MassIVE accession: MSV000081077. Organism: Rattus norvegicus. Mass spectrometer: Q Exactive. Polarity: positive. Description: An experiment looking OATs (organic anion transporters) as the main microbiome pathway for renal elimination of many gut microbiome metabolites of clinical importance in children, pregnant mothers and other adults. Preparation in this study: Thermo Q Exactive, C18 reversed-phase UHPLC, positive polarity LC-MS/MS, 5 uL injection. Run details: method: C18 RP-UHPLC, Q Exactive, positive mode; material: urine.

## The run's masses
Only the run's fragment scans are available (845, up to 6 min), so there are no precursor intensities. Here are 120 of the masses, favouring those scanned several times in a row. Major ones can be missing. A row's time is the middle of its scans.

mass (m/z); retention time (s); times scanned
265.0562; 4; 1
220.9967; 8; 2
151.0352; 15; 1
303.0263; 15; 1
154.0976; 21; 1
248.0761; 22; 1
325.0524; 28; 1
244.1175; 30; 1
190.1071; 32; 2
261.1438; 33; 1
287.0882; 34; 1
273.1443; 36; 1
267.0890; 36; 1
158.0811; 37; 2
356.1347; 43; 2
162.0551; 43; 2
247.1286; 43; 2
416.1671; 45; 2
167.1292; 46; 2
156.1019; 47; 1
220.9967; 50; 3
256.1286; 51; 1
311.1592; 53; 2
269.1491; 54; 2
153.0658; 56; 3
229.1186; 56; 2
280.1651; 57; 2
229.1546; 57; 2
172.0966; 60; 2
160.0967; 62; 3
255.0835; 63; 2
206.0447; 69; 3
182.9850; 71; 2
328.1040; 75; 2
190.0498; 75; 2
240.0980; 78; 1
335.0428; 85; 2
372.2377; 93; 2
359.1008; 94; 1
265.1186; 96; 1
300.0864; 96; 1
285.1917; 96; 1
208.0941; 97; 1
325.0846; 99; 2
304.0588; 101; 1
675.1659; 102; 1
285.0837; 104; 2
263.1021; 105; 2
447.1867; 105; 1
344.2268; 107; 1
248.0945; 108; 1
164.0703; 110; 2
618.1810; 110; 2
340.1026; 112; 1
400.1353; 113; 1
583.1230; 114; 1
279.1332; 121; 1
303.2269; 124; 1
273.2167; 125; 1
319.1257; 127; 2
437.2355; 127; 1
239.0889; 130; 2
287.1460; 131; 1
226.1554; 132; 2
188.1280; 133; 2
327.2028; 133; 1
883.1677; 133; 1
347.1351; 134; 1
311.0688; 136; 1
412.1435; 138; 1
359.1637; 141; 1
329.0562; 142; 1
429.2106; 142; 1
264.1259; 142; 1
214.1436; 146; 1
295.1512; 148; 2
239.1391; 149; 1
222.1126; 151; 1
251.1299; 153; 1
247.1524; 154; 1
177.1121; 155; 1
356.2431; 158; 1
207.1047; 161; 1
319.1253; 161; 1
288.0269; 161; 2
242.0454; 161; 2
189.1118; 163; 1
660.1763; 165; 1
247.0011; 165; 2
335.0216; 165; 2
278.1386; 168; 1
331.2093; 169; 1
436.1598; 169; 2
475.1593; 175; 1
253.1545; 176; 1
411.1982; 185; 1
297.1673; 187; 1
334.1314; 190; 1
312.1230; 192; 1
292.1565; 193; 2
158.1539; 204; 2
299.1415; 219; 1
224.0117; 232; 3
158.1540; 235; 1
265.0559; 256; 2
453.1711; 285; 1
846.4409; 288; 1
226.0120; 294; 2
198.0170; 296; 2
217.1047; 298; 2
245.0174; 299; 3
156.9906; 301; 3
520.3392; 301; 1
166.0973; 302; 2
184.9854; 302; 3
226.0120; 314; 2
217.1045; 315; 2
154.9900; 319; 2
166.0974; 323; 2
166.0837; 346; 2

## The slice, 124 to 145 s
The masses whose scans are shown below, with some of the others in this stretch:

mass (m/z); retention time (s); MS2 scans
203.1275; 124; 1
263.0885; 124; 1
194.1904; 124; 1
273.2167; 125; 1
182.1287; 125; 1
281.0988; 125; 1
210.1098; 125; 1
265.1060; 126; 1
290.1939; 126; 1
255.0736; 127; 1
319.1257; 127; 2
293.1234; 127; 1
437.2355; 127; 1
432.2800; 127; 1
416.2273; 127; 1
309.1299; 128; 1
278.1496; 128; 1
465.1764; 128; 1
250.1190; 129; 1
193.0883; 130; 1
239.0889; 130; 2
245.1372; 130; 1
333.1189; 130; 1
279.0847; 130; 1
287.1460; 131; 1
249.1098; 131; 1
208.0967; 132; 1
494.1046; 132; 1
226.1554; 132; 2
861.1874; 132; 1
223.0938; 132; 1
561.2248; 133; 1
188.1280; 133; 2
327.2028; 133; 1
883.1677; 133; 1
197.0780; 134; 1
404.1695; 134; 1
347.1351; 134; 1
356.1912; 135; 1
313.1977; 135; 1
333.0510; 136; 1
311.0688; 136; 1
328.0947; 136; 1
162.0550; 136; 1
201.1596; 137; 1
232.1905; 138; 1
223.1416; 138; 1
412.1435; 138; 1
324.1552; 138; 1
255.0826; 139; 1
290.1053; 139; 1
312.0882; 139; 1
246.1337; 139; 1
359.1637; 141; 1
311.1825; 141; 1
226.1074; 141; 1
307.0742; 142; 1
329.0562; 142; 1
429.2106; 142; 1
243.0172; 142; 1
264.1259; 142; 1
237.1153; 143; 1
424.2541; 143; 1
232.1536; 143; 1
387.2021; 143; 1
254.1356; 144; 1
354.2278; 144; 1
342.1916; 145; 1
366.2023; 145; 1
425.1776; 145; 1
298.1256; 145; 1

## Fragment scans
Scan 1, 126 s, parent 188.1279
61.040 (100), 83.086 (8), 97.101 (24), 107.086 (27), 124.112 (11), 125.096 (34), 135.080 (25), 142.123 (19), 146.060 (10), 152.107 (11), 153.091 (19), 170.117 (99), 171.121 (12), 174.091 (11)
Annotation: Ion C9H18NO3+, likely [M+H]+ of C9H17NO3; structure open.
Assigned peaks:
m/z 83.086 C6H11+
m/z 97.101 C7H13+ loss of C2H5NO3
m/z 107.086 C8H11+
m/z 124.112 C8H14N+ loss of CH2O2 + H2O
m/z 125.096 C8H13O+ loss of CH5NO2
m/z 135.080 C9H11O+ loss of 2 H2O + NH3
m/z 142.123 C8H16NO+ loss of CH2O2
m/z 152.107 C9H14NO+ loss of 2 H2O
m/z 153.091 C9H13O2+ loss of H2O + NH3
m/z 170.117 C9H16NO2+ loss of H2O
Chance of each structure for C9H17NO3 [M+H]+:
9-amino-9-oxononanoic acid, NC(=O)CCCCCCCC(=O)O, p=0.52
8-amino-7-oxononanoic acid, CC(N)C(=O)CCCCCC(=O)O, p=0.07
8-amino-2-methyl-8-oxooctanoic acid, CC(CCCCCC(N)=O)C(=O)O, p=0.05
something else, p=0.36

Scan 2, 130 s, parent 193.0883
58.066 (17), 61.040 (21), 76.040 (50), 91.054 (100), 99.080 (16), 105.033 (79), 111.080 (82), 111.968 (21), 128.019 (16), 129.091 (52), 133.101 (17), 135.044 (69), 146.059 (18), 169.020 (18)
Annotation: Fragments with one fitting formula: 99.080 C6H11O+. No confident formula. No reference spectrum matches.

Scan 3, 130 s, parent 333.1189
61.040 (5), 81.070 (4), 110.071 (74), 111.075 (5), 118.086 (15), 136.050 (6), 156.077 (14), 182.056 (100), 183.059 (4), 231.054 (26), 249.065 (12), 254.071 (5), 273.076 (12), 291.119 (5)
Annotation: Fragments with one fitting formula: 156.077 C6H10N3O2+, 118.086 C5H12NO2+, 110.071 C5H8N3+. Candidate ion formulas, none certain: C15H17N4O5+ 0.19. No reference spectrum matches.

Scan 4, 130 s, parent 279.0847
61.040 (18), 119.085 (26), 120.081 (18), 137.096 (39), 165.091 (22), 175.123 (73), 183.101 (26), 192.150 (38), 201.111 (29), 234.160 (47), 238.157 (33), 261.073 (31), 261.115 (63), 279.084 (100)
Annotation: Precursor loses H2O to 261.073. Fragments with one fitting formula: 137.096 C9H13O+, 120.081 C8H10N+, 119.085 C9H11+. No confident formula. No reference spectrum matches.

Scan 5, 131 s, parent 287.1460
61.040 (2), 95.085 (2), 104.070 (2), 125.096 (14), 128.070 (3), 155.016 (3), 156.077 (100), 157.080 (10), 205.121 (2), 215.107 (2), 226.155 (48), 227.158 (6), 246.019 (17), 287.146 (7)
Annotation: Fragments with one fitting formula: 156.077 C6H10N3O2+, 125.096 C8H13O+. No confident formula. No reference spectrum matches.

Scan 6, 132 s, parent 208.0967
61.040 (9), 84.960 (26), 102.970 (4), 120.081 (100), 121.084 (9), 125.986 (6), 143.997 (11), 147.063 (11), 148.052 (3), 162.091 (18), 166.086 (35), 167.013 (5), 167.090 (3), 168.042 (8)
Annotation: Best structure, with high confidence: N-acetylphenylalanine, CC(=O)NC(Cc1ccccc1)C(=O)O (C11H13NO3, [M+H]+). Likely class: Carboxylic acids and derivatives.
Assigned peaks:
m/z 120.081 C8H10N+ phenylalanine immonium
m/z 162.091 C10H12NO+ loss of CH2O2
m/z 166.086 C9H12NO2+ loss of C2H2O
Chance of each structure for C11H13NO3 [M+H]+:
N-acetylphenylalanine, CC(=O)NC(Cc1ccccc1)C(=O)O, p=0.91
something else, p=0.09

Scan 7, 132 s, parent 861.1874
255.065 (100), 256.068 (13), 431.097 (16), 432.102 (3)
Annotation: Composition C42H37O20+; not identified further.
Assigned peaks:
m/z 255.065 C15H11O4+
m/z 431.097 C21H19O10+
Chance of each structure for C21H18O10 [2M+H]+:
O=C(O)C1OC(Oc2cc(O)c3c(=O)cc(-c4ccccc4)oc3c2)C(O)C(O)C1O, p=0.13
daidzein-7-o-glucuronide, O=C(O)C1OC(Oc2ccc3c(=O)c(-c4ccc(O)cc4)coc3c2)C(O)C(O)C1O, p=0.11
Daidzein 4'-O-glucuronide, O=C(O)C1OC(Oc2ccc(-c3coc4cc(O)ccc4c3=O)cc2)C(O)C(O)C1O, p=0.04
something else, p=0.72

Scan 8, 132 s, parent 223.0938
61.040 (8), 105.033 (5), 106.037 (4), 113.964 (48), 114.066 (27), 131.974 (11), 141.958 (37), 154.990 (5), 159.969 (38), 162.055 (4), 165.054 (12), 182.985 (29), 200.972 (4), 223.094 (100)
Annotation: Tentative composition C10H16NaO4+. The call may need more than this one scan. Some main peaks are unassigned, so the spectrum may be mixed.

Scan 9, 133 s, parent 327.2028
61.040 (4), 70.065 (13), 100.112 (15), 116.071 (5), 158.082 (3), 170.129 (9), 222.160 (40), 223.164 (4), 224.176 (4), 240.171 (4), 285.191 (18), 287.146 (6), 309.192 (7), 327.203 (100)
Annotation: Ion C15H27N4O4+, likely [M+H]+ of C15H26N4O4; structure open.
Assigned peaks:
m/z 70.065 C4H8N+
m/z 100.112 C6H14N+
m/z 116.071 C5H10NO2+
m/z 158.082 C7H12NO3+
m/z 170.129 C8H16N3O+
m/z 222.160 C12H20N3O+
m/z 224.176 C12H22N3O+
m/z 240.171 C12H22N3O2+ loss of C3H5NO2
m/z 285.191 C13H25N4O3+ loss of C2H2O
m/z 309.192 C15H25N4O3+ loss of H2O
m/z 327.203 C15H27N4O4+ (precursor)

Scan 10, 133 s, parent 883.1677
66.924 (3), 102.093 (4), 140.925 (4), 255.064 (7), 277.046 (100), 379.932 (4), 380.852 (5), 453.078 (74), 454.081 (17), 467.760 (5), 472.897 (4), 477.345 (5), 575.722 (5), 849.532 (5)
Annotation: Composition C42H36NaO20+; not identified further. This ion alone may not settle the call.
Assigned peaks:
m/z 255.064 C15H11O4+
m/z 277.046 C15H10NaO4+
m/z 453.078 C21H18NaO10+

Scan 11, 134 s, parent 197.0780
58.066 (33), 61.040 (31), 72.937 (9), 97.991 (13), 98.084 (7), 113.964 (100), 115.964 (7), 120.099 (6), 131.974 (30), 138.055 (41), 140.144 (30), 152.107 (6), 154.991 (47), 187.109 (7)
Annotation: Fragments with one fitting formula: 138.055 C7H8NO2+. No confident formula. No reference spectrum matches.

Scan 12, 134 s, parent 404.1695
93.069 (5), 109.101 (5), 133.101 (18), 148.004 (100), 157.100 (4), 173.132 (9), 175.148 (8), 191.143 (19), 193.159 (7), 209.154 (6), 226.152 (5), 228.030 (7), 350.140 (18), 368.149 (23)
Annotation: Precursor loses 2 H2O to 368.149. Fragments with one fitting formula: 173.132 C13H17+, 133.101 C10H13+. No confident formula. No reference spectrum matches.

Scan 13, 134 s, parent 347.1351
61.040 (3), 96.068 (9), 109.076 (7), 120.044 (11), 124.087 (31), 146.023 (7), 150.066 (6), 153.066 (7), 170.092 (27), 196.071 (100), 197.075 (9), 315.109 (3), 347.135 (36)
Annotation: Fragments with one fitting formula: 170.092 C7H12N3O2+, 153.066 C7H9N2O2+, 124.087 C6H10N3+, 109.076 C6H9N2+. Candidate ion formulas, none certain: C16H19N4O5+ 0.31. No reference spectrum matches.

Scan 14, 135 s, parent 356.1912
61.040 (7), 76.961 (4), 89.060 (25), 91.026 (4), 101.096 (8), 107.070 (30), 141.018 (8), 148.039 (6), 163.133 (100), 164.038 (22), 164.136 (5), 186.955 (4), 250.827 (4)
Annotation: Ion C14H30NO9+, likely [M+NH4]+ of C14H26O9; structure open.
Assigned peaks:
m/z 89.060 C4H9O2+
m/z 101.096 C6H13O+
m/z 107.070 C4H11O3+
m/z 141.018 C6H5O4+
m/z 163.133 C8H19O3+
Chance of each structure for C14H26O9 [M+NH4]+:
CCCCOCCOCCOC1OC(C(=O)O)C(O)C(O)C1O (in silico), p=0.22
something else, p=0.78

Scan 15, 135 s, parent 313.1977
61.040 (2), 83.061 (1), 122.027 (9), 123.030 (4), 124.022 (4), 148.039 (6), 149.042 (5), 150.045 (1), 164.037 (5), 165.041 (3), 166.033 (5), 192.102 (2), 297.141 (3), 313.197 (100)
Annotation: Fragments with one fitting formula: 83.061 C4H7N2+. No confident formula. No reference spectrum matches.

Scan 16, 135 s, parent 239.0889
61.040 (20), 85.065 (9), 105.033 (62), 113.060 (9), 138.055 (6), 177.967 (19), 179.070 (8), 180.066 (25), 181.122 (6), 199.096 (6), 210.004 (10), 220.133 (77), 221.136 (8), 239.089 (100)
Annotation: Tentative composition C10H16NaO5+. This ion alone may not settle the call.

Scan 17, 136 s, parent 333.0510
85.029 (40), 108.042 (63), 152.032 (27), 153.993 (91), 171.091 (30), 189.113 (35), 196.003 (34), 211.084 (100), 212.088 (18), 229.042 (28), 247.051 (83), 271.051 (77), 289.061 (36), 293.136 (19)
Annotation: Ion C13H14N2NaO5S+, likely [M+Na]+ of C13H14N2O5S; structure open.
Assigned peaks:
m/z 85.029 C4H5O2+
m/z 108.042 C4H7NNaO+
m/z 152.032 C5H7NNaO3+
m/z 153.993 C4H5NNaO2S+
m/z 171.091 C11H11N2+
m/z 211.084 C11H12N2NaO+
m/z 247.051 C10H12N2NaO2S+ loss of C3H2O3
m/z 271.051 C12H12N2NaO2S+ loss of CH2O3
m/z 289.061 C12H14N2NaO3S+ loss of CO2

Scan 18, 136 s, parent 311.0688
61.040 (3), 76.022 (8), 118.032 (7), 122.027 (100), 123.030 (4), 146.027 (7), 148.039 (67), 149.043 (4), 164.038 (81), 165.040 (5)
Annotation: Appears at about the same time as scan 17, and together they fit one molecule, C13H14N2O5S, as [M+Na]+ there and [M+H]+ here. So this ion is probably C13H15N2O5S+.
Assigned peaks:
m/z 76.022 C2H6NS+
m/z 118.032 C4H8NOS+
m/z 122.027 C3H8NO2S+
m/z 146.027 C5H8NO2S+
m/z 148.039 C8H6NO2+
m/z 164.038 C5H10NO3S+

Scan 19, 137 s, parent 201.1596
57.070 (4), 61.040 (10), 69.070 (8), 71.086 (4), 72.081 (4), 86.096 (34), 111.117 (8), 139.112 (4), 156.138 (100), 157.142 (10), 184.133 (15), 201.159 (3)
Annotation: Ion C10H21N2O2+, likely [M+H]+ of C10H20N2O2; structure open.
Assigned peaks:
m/z 69.070 C5H9+
m/z 71.086 C5H11+
m/z 86.096 C5H12N+
m/z 111.117 C8H15+ loss of C2H6N2O2
m/z 156.138 C9H18NO+ loss of CH3NO
m/z 184.133 C10H18NO2+ loss of NH3
m/z 201.159 C10H21N2O2+ (precursor)

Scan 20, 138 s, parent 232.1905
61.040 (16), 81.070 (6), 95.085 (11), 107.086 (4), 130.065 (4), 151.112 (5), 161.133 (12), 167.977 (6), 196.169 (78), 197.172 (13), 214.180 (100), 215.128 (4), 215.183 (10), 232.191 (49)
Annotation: Ion C12H26NO3+, likely [M+H]+ of C12H25NO3; structure open.
Assigned peaks:
m/z 81.070 C6H9+
m/z 95.085 C7H11+
m/z 151.112 C10H15O+
m/z 161.133 C12H17+
m/z 196.169 C12H22NO+ loss of 2 H2O
m/z 214.180 C12H24NO2+ loss of H2O
m/z 232.191 C12H26NO3+ (precursor)

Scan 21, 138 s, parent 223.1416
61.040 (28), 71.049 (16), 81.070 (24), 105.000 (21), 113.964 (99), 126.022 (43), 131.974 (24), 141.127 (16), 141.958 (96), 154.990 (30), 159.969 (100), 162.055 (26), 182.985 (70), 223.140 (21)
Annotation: Elutes with scan 19, and the two masses fit one molecule, C10H20N2O2, as [M+H]+ there and [M+Na]+ here. The ion is then C10H20N2NaO2+.

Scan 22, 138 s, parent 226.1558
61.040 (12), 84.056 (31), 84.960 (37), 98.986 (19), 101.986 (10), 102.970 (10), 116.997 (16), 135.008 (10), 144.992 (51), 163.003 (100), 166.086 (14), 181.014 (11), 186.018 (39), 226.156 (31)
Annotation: Tentative composition C11H20N3O2+. A better scan would help confirm this. Some main peaks are unassigned, so the spectrum may be mixed.

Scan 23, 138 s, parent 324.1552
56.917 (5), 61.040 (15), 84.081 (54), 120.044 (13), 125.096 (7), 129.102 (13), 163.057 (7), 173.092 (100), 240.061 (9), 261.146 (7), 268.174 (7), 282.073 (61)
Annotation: Fragments with one fitting formula: 173.092 C7H13N2O3+, 129.102 C6H13N2O+, 84.081 C5H10N+. No confident formula. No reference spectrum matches.

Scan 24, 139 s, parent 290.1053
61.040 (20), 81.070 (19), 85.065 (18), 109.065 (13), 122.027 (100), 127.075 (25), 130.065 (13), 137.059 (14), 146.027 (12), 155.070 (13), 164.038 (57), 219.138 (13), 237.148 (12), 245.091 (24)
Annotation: Ion C12H20NO5S+, likely [M+H]+ of C12H19NO5S; structure open.
Assigned peaks:
m/z 81.070 C6H9+
m/z 85.065 C5H9O+
m/z 109.065 C7H9O+
m/z 122.027 C3H8NO2S+
m/z 127.075 C7H11O2+
m/z 130.065 C9H8N+
m/z 137.059 C8H9O2+
m/z 146.027 C5H8NO2S+
m/z 155.070 C8H11O3+
m/z 164.038 C5H10NO3S+

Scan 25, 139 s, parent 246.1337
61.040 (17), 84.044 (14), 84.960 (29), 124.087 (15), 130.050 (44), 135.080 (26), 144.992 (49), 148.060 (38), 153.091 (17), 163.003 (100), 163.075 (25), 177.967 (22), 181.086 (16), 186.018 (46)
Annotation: Composition C11H20NO5+; not identified further. A better scan would help confirm this. Some main peaks are unassigned, so the spectrum may be mixed.

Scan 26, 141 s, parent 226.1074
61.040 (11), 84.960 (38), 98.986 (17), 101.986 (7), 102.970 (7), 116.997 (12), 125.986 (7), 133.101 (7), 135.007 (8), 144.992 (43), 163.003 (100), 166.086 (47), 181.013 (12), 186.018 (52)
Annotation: Composition C11H16NO4+; not identified further. A better scan would help confirm this. Some main peaks are unassigned, so the spectrum may be mixed.

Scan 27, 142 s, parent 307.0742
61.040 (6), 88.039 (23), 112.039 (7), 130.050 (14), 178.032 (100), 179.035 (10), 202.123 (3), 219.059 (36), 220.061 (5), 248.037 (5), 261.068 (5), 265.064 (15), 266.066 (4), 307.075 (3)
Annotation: Ion C14H15N2O4S+, likely [M+H]+ of C14H14N2O4S; structure open.
Assigned peaks:
m/z 88.039 C3H6NO2+
m/z 112.039 C5H6NO2+
m/z 130.050 C5H8NO3+
m/z 178.032 C9H8NOS+
m/z 219.059 C11H11N2OS+ loss of C3H4O3
m/z 248.037 C12H10NO3S+ loss of C2H5NO
m/z 261.068 C13H13N2O2S+ loss of CH2O2
m/z 265.064 C12H13N2O3S+ loss of C2H2O
m/z 307.075 C14H15N2O4S+ (precursor)

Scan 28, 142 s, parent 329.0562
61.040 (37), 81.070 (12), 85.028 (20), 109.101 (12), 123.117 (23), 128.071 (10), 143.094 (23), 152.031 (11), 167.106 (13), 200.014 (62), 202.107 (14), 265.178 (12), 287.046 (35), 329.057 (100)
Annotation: Elutes with scan 27, and the two masses fit one molecule, C14H14N2O4S, as [M+H]+ there and [M+Na]+ here. The ion is then C14H14N2NaO4S+.
Assigned peaks:
m/z 81.070 C6H9+
m/z 85.028 C4H5O2+
m/z 128.071 C6H10NO2+
m/z 152.031 C5H7NNaO3+
m/z 200.014 C9H7NNaOS+
m/z 287.046 C12H12N2NaO3S+ loss of C2H2O
m/z 329.057 C14H14N2NaO4S+ (precursor)

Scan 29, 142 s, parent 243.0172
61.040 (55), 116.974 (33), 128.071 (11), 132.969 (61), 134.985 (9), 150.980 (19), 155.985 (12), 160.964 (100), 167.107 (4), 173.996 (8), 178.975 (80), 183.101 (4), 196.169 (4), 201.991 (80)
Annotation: Likely inorganic or metal-containing ion.

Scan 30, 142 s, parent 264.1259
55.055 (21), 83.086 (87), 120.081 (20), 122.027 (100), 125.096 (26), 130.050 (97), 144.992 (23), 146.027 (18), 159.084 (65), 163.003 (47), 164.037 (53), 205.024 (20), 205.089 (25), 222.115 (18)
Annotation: Ion C11H22NO4S+, likely [M+H]+ of C11H21NO4S; structure open.
Assigned peaks:
m/z 55.055 C4H7+
m/z 83.086 C6H11+
m/z 120.081 C8H10N+
m/z 122.027 C3H8NO2S+
m/z 125.096 C8H13O+
m/z 130.050 C5H8NO3+
m/z 146.027 C5H8NO2S+
m/z 159.084 C8H15OS+
m/z 164.037 C5H10NO3S+
m/z 205.089 C9H17O3S+ loss of C2H5NO
m/z 222.115 C9H20NO3S+ loss of C2H2O

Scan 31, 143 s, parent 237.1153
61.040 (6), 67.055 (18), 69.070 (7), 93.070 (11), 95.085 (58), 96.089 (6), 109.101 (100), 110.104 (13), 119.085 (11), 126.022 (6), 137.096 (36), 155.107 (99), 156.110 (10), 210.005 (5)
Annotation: Composition C10H21O4S+; not identified further.
Assigned peaks:
m/z 67.055 C5H7+
m/z 69.070 C5H9+
m/z 93.070 C7H9+
m/z 95.085 C7H11+
m/z 109.101 C8H13+
m/z 119.085 C9H11+
m/z 137.096 C9H13O+
m/z 155.107 C9H15O2+

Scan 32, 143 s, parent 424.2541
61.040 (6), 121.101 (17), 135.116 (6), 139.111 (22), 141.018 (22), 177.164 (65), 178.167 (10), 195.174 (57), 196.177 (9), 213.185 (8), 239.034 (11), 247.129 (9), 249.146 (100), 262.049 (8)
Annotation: Fragments with one fitting formula: 141.018 C6H5O4+, 139.111 C9H15O+, 135.116 C10H15+, 121.101 C9H13+. No confident formula. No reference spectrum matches.

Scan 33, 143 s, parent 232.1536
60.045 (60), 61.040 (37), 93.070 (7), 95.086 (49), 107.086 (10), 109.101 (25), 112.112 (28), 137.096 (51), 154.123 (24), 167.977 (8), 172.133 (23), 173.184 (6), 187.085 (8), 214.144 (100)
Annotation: Composition C11H22NO4+; not identified further.
Assigned peaks:
m/z 60.045 C2H6NO+
m/z 93.070 C7H9+
m/z 95.086 C7H11+
m/z 107.086 C8H11+
m/z 109.101 C8H13+
m/z 112.112 C7H14N+
m/z 137.096 C9H13O+
m/z 154.123 C9H16NO+ loss of C2H6O3
m/z 172.133 C9H18NO2+ loss of C2H4O2
m/z 214.144 C11H20NO3+ loss of H2O

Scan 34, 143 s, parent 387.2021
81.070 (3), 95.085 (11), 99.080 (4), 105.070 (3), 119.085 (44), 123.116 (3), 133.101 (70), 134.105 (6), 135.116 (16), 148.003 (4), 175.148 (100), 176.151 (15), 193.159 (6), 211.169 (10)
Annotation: Ion C19H31O8+, likely [M+H]+ of C19H30O8; structure open.
Assigned peaks:
m/z 95.085 C7H11+
m/z 99.080 C6H11O+
m/z 119.085 C9H11+
m/z 133.101 C10H13+
m/z 135.116 C10H15+
m/z 175.148 C13H19+
m/z 193.159 C13H21O+
m/z 211.169 C13H23O2+

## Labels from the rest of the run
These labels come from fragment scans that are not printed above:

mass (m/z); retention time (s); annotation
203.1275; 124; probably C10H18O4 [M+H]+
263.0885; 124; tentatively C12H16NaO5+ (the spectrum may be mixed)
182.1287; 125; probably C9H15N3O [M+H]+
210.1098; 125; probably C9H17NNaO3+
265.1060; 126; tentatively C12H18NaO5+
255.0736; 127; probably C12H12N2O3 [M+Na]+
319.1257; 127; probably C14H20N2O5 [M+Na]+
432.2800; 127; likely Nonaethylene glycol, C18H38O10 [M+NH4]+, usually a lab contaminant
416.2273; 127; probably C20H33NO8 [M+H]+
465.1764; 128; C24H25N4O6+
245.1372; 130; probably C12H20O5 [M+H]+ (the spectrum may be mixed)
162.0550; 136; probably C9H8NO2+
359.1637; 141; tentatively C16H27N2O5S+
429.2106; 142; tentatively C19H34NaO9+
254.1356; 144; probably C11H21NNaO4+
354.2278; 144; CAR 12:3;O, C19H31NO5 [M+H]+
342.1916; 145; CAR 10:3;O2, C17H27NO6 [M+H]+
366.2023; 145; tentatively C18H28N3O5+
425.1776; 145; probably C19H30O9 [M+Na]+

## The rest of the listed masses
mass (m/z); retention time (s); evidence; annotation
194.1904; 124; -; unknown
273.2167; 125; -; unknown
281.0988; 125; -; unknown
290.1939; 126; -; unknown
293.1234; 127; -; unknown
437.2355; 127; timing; probably [M+Na]+ of the molecule that gives 432.2800 (likely Nonaethylene glycol), usually a lab contaminant
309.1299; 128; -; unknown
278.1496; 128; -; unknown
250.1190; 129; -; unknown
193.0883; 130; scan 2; unknown
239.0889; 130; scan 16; tentatively C10H16NaO5+
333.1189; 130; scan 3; unknown
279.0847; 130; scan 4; unknown
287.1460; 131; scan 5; unknown
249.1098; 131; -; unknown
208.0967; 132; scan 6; N-acetylphenylalanine, C11H13NO3 [M+H]+
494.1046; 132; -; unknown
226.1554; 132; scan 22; tentatively C11H20N3O2+ (the spectrum may be mixed)
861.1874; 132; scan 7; C42H37O20+
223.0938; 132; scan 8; tentatively C10H16NaO4+ (the spectrum may be mixed)
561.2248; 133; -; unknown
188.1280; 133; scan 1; probably C9H17NO3 [M+H]+
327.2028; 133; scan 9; probably C15H26N4O4 [M+H]+
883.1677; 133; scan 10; probably C42H36NaO20+
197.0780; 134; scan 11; unknown
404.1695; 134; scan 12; unknown
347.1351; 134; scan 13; unknown
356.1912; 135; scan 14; probably C14H26O9 [M+NH4]+
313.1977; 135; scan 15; unknown
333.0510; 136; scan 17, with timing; probably [M+Na]+ of the molecule that gives 311.0688 (C13H14N2O5S)
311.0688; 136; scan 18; probably C13H14N2O5S [M+H]+
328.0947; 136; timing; probably [M+NH4]+ of the molecule that gives 311.0688 (C13H14N2O5S)
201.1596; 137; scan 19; probably C10H20N2O2 [M+H]+
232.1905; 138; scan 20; probably C12H25NO3 [M+H]+
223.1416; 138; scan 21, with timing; probably [M+Na]+ of the molecule that gives 201.1596 (C10H20N2O2)
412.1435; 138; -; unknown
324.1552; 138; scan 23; unknown
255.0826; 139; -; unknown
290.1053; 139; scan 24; probably C12H19NO5S [M+H]+
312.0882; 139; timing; probably [M+Na]+ of the molecule that gives 290.1053 (C12H19NO5S)
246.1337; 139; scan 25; probably C11H20NO5+ (the spectrum may be mixed)
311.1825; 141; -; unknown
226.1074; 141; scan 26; probably C11H16NO4+ (the spectrum may be mixed)
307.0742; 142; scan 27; probably C14H14N2O4S [M+H]+
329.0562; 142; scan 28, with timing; probably [M+Na]+ of the molecule that gives 307.0742 (C14H14N2O4S)
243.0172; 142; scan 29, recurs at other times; probably an inorganic or metal-containing ion (perhaps background, or a peak's tail)
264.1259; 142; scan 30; probably C11H21NO4S [M+H]+
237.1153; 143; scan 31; C10H21O4S+
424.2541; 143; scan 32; unknown
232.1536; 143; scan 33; C11H22NO4+
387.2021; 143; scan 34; probably C19H30O8 [M+H]+
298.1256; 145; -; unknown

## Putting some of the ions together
- At 127 s, 2 masses probably come from one molecule, likely Nonaethylene glycol (C18H38O10), usually a lab contaminant: 432.2800 [M+NH4]+ and 437.2355 [M+Na]+.
- At 136 s, 3 masses probably come from one molecule, C13H14N2O5S: 311.0688 [M+H]+, 333.0510 [M+Na]+ and 328.0947 [M+NH4]+.
- At 137 s, 2 masses probably come from one molecule, C10H20N2O2: 201.1596 [M+H]+ and 223.1416 [M+Na]+.
- At 139 s, 2 masses probably come from one molecule, C12H19NO5S: 290.1053 [M+H]+ and 312.0882 [M+Na]+.
- At 142 s, 2 masses probably come from one molecule, C14H14N2O4S: 307.0742 [M+H]+ and 329.0562 [M+Na]+.